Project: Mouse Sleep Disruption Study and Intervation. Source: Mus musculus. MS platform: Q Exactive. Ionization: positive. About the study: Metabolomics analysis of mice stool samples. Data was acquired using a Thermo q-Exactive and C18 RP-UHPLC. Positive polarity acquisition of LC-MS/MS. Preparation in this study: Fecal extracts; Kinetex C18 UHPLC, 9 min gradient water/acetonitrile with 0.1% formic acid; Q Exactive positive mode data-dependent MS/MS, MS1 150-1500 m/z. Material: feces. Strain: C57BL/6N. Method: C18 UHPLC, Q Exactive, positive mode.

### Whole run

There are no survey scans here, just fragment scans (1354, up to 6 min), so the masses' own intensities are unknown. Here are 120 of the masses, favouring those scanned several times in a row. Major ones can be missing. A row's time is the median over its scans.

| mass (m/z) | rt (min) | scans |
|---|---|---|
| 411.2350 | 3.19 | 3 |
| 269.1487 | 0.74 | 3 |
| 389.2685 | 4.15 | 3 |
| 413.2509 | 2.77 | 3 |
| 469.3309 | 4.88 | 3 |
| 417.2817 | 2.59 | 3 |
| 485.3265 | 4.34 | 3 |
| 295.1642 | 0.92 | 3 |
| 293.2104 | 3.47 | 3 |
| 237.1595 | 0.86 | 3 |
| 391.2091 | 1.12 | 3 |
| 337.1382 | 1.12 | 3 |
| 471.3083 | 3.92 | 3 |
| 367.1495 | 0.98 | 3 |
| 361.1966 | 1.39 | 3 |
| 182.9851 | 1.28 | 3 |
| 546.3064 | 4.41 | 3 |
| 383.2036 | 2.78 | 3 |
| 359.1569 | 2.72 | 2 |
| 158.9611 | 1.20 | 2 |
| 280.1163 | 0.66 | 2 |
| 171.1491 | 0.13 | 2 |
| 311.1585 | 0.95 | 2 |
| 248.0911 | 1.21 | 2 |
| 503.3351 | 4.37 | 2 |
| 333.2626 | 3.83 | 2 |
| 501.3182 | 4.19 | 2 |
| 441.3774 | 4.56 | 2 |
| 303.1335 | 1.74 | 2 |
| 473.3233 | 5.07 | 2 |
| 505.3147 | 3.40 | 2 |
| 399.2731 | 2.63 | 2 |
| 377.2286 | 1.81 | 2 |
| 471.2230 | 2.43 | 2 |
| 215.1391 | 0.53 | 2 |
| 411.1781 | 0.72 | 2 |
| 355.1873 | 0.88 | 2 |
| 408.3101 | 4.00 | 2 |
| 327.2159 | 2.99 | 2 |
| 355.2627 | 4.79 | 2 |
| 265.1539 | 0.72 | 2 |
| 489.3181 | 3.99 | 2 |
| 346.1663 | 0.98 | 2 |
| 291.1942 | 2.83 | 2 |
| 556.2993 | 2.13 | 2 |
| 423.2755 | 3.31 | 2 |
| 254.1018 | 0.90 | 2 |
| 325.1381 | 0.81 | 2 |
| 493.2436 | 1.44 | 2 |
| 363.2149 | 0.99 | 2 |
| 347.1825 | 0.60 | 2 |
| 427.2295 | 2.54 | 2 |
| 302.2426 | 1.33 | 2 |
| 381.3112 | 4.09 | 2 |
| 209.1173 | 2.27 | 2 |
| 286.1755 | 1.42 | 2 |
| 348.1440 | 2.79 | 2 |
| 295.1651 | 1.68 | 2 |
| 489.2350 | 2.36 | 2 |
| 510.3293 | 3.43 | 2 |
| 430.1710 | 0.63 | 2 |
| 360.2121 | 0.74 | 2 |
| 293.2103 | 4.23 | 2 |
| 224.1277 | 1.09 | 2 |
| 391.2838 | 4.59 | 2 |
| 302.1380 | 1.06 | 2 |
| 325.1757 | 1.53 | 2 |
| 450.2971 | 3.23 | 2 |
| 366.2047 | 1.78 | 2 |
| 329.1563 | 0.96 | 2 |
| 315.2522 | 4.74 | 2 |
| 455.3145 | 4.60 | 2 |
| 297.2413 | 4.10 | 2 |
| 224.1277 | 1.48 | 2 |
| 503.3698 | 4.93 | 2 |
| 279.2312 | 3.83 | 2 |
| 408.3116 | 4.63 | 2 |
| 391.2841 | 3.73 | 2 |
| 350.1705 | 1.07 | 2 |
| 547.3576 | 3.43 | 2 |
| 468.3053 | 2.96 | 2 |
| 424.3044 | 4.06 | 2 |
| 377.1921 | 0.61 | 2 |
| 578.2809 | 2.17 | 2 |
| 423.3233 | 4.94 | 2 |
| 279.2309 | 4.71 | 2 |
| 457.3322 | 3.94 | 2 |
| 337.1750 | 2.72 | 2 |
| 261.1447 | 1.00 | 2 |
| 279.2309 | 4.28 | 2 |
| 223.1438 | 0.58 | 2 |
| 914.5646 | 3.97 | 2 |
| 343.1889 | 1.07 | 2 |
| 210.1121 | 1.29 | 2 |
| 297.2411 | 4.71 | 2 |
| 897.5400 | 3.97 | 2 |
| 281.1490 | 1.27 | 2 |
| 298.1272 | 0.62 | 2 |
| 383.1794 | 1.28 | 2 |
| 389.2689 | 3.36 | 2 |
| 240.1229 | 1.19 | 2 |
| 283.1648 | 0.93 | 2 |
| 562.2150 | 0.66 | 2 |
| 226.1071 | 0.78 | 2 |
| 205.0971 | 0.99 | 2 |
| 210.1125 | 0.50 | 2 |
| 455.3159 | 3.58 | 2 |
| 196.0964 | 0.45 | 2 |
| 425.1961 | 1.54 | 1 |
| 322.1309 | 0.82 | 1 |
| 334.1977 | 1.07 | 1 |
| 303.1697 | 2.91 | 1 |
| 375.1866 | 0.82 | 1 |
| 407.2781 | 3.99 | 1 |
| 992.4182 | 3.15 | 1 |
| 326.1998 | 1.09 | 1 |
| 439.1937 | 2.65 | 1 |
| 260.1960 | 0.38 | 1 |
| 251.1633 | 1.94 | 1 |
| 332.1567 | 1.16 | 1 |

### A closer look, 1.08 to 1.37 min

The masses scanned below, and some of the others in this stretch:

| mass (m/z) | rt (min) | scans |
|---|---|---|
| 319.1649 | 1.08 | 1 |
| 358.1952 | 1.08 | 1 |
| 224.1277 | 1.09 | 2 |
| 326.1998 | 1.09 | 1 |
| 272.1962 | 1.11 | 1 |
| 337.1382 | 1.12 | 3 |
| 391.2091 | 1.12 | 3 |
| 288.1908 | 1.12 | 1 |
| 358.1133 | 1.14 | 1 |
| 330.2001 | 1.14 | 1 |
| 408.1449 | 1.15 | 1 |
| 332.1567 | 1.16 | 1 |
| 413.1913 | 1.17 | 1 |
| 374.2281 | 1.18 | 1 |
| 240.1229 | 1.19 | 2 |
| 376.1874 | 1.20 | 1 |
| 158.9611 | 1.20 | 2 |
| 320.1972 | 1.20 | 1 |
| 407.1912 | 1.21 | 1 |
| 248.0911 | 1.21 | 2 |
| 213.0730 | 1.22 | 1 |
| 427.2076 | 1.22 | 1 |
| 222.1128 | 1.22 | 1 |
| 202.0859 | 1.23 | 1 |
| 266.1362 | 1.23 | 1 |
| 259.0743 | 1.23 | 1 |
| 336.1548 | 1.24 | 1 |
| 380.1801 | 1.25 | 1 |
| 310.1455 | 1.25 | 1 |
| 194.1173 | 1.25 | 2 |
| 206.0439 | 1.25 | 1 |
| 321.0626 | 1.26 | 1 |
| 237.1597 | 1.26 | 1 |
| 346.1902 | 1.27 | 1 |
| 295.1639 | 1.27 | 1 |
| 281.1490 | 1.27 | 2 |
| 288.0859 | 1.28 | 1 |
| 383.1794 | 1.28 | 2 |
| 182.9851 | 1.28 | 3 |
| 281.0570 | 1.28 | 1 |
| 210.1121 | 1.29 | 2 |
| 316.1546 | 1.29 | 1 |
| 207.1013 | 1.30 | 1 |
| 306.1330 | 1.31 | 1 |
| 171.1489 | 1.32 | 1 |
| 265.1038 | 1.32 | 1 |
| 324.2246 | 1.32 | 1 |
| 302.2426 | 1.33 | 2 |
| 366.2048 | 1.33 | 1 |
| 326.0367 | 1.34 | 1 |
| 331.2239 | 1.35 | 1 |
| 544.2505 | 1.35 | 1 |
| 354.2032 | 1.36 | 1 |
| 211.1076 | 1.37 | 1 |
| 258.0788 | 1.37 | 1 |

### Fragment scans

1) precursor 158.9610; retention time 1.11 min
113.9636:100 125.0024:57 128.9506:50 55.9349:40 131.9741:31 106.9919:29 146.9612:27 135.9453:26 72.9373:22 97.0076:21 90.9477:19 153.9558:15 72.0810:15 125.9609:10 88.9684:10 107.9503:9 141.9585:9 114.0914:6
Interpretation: Likely inorganic or metal-containing ion.

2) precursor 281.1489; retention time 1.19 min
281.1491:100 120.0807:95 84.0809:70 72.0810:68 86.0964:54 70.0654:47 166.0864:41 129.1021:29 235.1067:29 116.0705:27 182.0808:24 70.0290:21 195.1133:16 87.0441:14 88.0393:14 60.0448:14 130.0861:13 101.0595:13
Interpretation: [M+H]+ of C14H20N2O4; probably Val-Tyr, CC(C)C(N)C(=O)NC(Cc1ccc(O)cc1)C(=O)O or a near isomer. Likely class: Carboxylic acids and derivatives.
Possible structures for C14H20N2O4 [M+H]+ (probability):
  Val-Tyr, CC(C)C(N)C(=O)NC(Cc1ccc(O)cc1)C(=O)O: 42%
  not listed: 58%

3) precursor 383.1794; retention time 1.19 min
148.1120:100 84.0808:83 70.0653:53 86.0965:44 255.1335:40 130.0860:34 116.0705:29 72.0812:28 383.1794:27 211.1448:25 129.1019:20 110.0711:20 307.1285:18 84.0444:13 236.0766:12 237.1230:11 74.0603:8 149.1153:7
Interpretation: Tentative composition C16H28N2NaO7+. Another ion of the same compound would help confirm this.

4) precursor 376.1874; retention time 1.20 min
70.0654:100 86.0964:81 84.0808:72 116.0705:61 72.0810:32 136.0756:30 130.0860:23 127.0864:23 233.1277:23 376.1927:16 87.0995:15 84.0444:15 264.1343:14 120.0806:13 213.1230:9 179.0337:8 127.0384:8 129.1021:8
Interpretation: Formula candidates: C19H26N3O5+, score 0.10. By mass alone: 116.0705 C5H10NO2+, 86.0964 C5H12N+, 84.0808 C5H10N+, 72.0810 C4H10N+, 70.0654 C4H8N+. Often a marker: 86.0964 (leucine or isoleucine immonium), 84.0808 (lysine or pipecolate immonium), 70.0654 (proline immonium); isomers are possible.

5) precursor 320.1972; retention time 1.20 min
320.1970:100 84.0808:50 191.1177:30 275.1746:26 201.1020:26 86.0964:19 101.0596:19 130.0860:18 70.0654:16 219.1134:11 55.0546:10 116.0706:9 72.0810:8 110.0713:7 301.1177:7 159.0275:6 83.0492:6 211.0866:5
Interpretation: Formula candidates: C17H26N3O3+, score 0.16. By mass alone: 116.0706 C5H10NO2+, 86.0964 C5H12N+, 84.0808 C5H10N+, 70.0654 C4H8N+, 55.0546 C4H7+. Often a marker: 86.0964 (leucine or isoleucine immonium), 84.0808 (lysine or pipecolate immonium), 70.0654 (proline immonium); isomers are possible.

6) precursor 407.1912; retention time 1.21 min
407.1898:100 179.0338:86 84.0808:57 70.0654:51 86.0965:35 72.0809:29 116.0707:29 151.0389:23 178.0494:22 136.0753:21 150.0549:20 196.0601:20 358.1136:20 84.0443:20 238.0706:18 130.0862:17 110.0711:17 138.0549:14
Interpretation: Formula candidates: C19H27N4O6+, score 0.12. By mass alone: 116.0707 C5H10NO2+, 86.0965 C5H12N+, 84.0808 C5H10N+, 72.0809 C4H10N+, 70.0654 C4H8N+. Often a marker: 86.0965 (leucine or isoleucine immonium), 84.0808 (lysine or pipecolate immonium), 70.0654 (proline immonium); isomers are possible.

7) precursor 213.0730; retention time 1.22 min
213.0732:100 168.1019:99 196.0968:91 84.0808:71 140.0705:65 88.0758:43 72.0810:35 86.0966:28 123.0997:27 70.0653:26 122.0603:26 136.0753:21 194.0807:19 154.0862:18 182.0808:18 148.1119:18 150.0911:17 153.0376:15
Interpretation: Tentative composition C6H14KN4O2+. This spectrum alone may not be enough to confirm it.

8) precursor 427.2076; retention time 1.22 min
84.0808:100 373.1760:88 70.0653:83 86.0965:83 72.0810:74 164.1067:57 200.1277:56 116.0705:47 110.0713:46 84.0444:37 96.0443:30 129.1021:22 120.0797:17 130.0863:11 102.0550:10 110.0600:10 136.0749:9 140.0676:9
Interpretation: Formula candidates: C20H31N2O8+, score 0.15. Mass differences fit 3 H2O to 373.1760. By mass alone: 116.0705 C5H10NO2+, 86.0965 C5H12N+, 84.0808 C5H10N+, 72.0810 C4H10N+, 70.0653 C4H8N+. Often a marker: 86.0965 (leucine or isoleucine immonium), 84.0808 (lysine or pipecolate immonium), 70.0653 (proline immonium); isomers are possible.

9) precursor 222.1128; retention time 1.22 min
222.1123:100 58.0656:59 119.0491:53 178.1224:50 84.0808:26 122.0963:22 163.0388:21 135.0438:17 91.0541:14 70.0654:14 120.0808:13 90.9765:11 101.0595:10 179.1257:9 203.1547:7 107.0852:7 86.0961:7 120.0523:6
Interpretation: Tentative composition C12H16NO3+.

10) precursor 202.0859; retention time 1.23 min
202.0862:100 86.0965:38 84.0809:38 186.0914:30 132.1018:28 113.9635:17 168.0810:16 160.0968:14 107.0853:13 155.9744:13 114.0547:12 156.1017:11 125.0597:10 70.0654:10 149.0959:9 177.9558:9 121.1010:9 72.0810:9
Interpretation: Tentative composition C12H12NO2+. May be an in-source fragment.

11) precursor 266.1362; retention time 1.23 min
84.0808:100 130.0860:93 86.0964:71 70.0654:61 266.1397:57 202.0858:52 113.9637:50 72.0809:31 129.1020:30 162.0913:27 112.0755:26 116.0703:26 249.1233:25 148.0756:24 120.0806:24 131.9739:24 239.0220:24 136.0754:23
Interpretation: By mass alone: 116.0703 C5H10NO2+, 86.0964 C5H12N+, 84.0808 C5H10N+, 72.0809 C4H10N+, 70.0654 C4H8N+. Often a marker: 86.0964 (leucine or isoleucine immonium), 84.0808 (lysine or pipecolate immonium), 70.0654 (proline immonium); isomers are possible.

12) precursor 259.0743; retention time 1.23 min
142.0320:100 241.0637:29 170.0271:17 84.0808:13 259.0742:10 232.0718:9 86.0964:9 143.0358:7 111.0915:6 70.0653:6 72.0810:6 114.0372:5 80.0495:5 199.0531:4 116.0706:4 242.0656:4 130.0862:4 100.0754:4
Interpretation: C10H15N2O4S+; most likely C10H14N2O4S as [M+H]+. No structure assigned.

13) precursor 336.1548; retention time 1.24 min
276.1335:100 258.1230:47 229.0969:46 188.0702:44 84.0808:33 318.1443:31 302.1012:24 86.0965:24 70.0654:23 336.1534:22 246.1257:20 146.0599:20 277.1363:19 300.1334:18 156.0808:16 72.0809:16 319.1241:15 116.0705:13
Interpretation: Tentative composition C16H22N3O5+. This scan alone may not settle the call.

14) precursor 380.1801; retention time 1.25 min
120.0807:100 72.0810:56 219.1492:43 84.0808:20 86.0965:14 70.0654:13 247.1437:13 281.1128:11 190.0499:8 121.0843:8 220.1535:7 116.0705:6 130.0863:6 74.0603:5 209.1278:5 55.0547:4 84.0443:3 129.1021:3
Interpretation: [M+H]+ of C18H25N3O6; a weak lead is Val-Phe-Asp, CC(C)C(N)C(=O)NC(Cc1ccccc1)C(=O)NC(CC(=O)O)C(=O)O or something close to it.

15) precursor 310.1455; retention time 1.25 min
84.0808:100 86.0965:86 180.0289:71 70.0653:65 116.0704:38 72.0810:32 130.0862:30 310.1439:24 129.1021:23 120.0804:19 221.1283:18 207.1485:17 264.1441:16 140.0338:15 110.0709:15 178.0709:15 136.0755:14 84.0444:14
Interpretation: By mass alone: 116.0704 C5H10NO2+, 86.0965 C5H12N+, 84.0808 C5H10N+, 72.0810 C4H10N+, 70.0653 C4H8N+. Often a marker: 86.0965 (leucine or isoleucine immonium), 84.0808 (lysine or pipecolate immonium), 70.0653 (proline immonium); isomers are possible.

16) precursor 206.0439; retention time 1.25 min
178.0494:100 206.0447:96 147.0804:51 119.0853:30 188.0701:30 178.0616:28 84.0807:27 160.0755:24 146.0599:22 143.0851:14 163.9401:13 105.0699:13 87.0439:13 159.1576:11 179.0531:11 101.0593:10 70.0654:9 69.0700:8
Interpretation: [M+H]+ of C10H7NO4, probably xanthurenic acid, O=C(O)c1cc(O)c2cccc(O)c2n1.

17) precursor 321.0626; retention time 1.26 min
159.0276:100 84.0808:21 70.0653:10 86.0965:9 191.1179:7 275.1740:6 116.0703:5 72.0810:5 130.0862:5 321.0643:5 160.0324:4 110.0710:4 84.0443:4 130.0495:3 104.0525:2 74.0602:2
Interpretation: [M+Na]+ of C11H14N4O4S; best candidate, uncertain: 5'-Methylthioinosine, CSCC1OC(n2cnc3c(=O)[nH]cnc32)C(O)C1O.
Possible structures for C11H14N4O4S [M+Na]+ (probability):
  5'-Methylthioinosine, CSCC1OC(n2cnc3c(=O)[nH]cnc32)C(O)C1O: 53%
  CC1(n2cnc3c(=O)[nH]cnc32)OC(CO)C(O)C1S: 5%
  CSC1OC(Cn2cnc3c(=O)[nH]cnc32)C(O)C1O: 4%
  not listed: 38%

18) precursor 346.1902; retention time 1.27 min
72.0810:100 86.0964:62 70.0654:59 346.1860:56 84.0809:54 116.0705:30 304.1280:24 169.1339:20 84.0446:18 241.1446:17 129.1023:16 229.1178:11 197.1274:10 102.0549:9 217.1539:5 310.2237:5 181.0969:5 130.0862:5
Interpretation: Formula candidates: C14H28N5O3S+, score 0.13. By mass alone: 116.0705 C5H10NO2+, 86.0964 C5H12N+, 84.0809 C5H10N+, 72.0810 C4H10N+, 70.0654 C4H8N+. Often a marker: 86.0964 (leucine or isoleucine immonium), 84.0809 (lysine or pipecolate immonium), 70.0654 (proline immonium); isomers are possible.

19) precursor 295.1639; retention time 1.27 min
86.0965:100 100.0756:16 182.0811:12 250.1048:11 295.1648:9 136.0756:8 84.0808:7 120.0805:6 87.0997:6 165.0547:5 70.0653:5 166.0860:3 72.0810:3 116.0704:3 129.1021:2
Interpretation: [M+H]+ of C15H22N2O4; a weak lead is H-Leu-Tyr-OH, CC(C)CC(N)C(=O)NC(Cc1ccc(O)cc1)C(=O)O or something close to it.

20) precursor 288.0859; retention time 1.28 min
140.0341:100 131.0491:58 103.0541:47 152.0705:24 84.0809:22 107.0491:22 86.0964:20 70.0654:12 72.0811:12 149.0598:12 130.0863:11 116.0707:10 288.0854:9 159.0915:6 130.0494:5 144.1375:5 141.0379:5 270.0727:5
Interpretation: C15H14NO5+; most likely C15H13NO5 as [M+H]+. No structure assigned.
Possible structures for C15H13NO5 [M+H]+ (probability):
  O=C(OC(Cc1ccccc1)C(=O)O)c1cccnc1O (in silico): 17%
  O=C(O)c1ccc(=O)n(C(Cc2ccccc2)C(=O)O)c1: 10%
  not listed: 73%

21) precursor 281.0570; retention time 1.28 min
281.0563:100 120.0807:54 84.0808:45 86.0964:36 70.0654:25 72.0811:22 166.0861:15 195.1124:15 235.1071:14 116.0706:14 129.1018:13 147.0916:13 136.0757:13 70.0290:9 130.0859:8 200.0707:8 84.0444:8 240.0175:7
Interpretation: Comes out with scan 12, and together they fit one molecule, C10H14N2O4S, as [M+H]+ there and [M+Na]+ here. That would make the ion C10H14N2NaO4S+.

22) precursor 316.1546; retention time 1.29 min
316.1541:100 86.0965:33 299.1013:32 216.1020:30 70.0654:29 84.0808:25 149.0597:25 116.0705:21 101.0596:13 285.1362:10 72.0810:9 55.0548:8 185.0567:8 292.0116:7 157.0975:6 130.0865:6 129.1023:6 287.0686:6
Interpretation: By mass alone: 116.0705 C5H10NO2+, 86.0965 C5H12N+, 84.0808 C5H10N+, 72.0810 C4H10N+, 70.0654 C4H8N+. Often a marker: 86.0965 (leucine or isoleucine immonium), 84.0808 (lysine or pipecolate immonium), 70.0654 (proline immonium); isomers are possible.

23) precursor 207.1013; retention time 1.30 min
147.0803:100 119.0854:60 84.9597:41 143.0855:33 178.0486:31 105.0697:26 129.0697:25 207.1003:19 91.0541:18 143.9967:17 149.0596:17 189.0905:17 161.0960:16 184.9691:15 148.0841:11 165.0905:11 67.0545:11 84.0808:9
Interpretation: Ion formula C12H15O3+; adduct and structure open.
Possible structures for C12H14O3 [M+H]+ (probability):
  CC(=O)C=CC=CC=CC1CCC(=O)O1 (in silico): 6%
  1,5,5a,6,7,8a,9,9a-octahydroazuleno[6,7-b]furan-2,8-dione, O=C1CC2CC3C(=O)CCC3CC=C2O1: 6%
  not listed: 88%

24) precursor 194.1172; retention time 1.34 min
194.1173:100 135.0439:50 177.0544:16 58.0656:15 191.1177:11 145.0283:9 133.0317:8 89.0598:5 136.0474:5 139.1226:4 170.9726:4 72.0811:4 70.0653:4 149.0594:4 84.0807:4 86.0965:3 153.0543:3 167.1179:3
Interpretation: C11H16NO2+; most likely C11H15NO2 as [M+H]+. No structure assigned.

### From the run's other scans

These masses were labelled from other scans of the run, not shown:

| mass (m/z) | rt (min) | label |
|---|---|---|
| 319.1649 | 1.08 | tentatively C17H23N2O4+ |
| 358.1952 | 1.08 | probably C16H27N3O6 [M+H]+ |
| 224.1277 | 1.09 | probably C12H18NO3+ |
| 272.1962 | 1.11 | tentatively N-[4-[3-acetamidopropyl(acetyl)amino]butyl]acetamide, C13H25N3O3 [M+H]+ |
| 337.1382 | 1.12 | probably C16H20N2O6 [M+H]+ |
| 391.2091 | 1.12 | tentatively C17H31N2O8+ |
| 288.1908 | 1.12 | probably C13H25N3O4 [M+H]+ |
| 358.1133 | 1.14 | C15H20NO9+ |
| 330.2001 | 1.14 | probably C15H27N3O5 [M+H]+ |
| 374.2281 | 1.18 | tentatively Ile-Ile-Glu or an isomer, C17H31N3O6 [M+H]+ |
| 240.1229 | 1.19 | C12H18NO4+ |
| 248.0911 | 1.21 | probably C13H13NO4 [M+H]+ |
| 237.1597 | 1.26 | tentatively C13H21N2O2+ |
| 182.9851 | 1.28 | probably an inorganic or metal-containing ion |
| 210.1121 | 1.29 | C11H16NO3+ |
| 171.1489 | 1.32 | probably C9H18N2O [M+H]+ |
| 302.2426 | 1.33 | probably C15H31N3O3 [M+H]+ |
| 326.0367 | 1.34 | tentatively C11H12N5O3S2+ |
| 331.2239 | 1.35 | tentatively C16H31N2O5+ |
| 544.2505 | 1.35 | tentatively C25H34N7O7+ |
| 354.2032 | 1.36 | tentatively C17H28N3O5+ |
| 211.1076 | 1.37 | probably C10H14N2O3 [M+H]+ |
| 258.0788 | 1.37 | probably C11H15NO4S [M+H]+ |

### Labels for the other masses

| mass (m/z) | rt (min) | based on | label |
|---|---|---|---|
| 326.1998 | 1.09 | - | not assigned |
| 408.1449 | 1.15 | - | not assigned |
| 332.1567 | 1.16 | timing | probably [M+2Na-H]+ of the molecule that gives 288.1908 (C13H25N3O4) |
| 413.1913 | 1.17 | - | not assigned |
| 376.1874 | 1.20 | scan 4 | not assigned |
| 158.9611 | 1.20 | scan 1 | probably an inorganic or metal-containing ion |
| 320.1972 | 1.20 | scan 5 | not assigned |
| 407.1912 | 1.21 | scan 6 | not assigned |
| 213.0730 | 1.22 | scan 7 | tentatively C6H14KN4O2+ |
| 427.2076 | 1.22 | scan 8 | not assigned |
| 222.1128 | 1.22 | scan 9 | tentatively C12H16NO3+ |
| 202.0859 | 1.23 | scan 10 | tentatively C12H12NO2+ |
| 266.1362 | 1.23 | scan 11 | not assigned |
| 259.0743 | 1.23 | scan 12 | probably C10H14N2O4S [M+H]+ |
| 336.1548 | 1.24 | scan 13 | tentatively C16H22N3O5+ |
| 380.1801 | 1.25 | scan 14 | tentatively Val-Phe-Asp or an isomer, C18H25N3O6 [M+H]+ |
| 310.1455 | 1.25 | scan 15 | not assigned |
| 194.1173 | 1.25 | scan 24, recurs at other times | probably C11H15NO2 [M+H]+ (perhaps background, or a peak's tail) |
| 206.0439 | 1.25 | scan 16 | likely xanthurenic acid, C10H7NO4 [M+H]+ |
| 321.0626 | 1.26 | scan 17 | tentatively 5'-Methylthioinosine, C11H14N4O4S [M+Na]+ |
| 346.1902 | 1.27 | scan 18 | not assigned |
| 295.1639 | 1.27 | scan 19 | tentatively H-Leu-Tyr-OH or an isomer, C15H22N2O4 [M+H]+ |
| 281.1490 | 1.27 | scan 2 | likely Val-Tyr or an isomer, C14H20N2O4 [M+H]+ |
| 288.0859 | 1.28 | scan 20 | probably C15H13NO5 [M+H]+ |
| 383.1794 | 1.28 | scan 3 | tentatively C16H28N2NaO7+ |
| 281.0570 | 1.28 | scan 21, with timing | probably [M+Na]+ of the molecule that gives 259.0743 (C10H14N2O4S) |
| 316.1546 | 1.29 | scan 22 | not assigned |
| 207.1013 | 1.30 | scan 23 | C12H15O3+ |
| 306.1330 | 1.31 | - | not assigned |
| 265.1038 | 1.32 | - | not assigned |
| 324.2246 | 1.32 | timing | probably [M+Na]+ of the molecule that gives 302.2426 (C15H31N3O3) |
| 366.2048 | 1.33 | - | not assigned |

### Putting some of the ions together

- At 1.12 min, 2 masses probably come from one molecule, C13H25N3O4: 288.1908 [M+H]+ and 332.1567 [M+2Na-H]+.
- At 1.23 min, 2 masses probably come from one molecule, C10H14N2O4S: 259.0743 [M+H]+ and 281.0570 [M+Na]+.
- At 1.33 min, 2 masses probably come from one molecule, C15H31N3O3: 302.2426 [M+H]+ and 324.2246 [M+Na]+.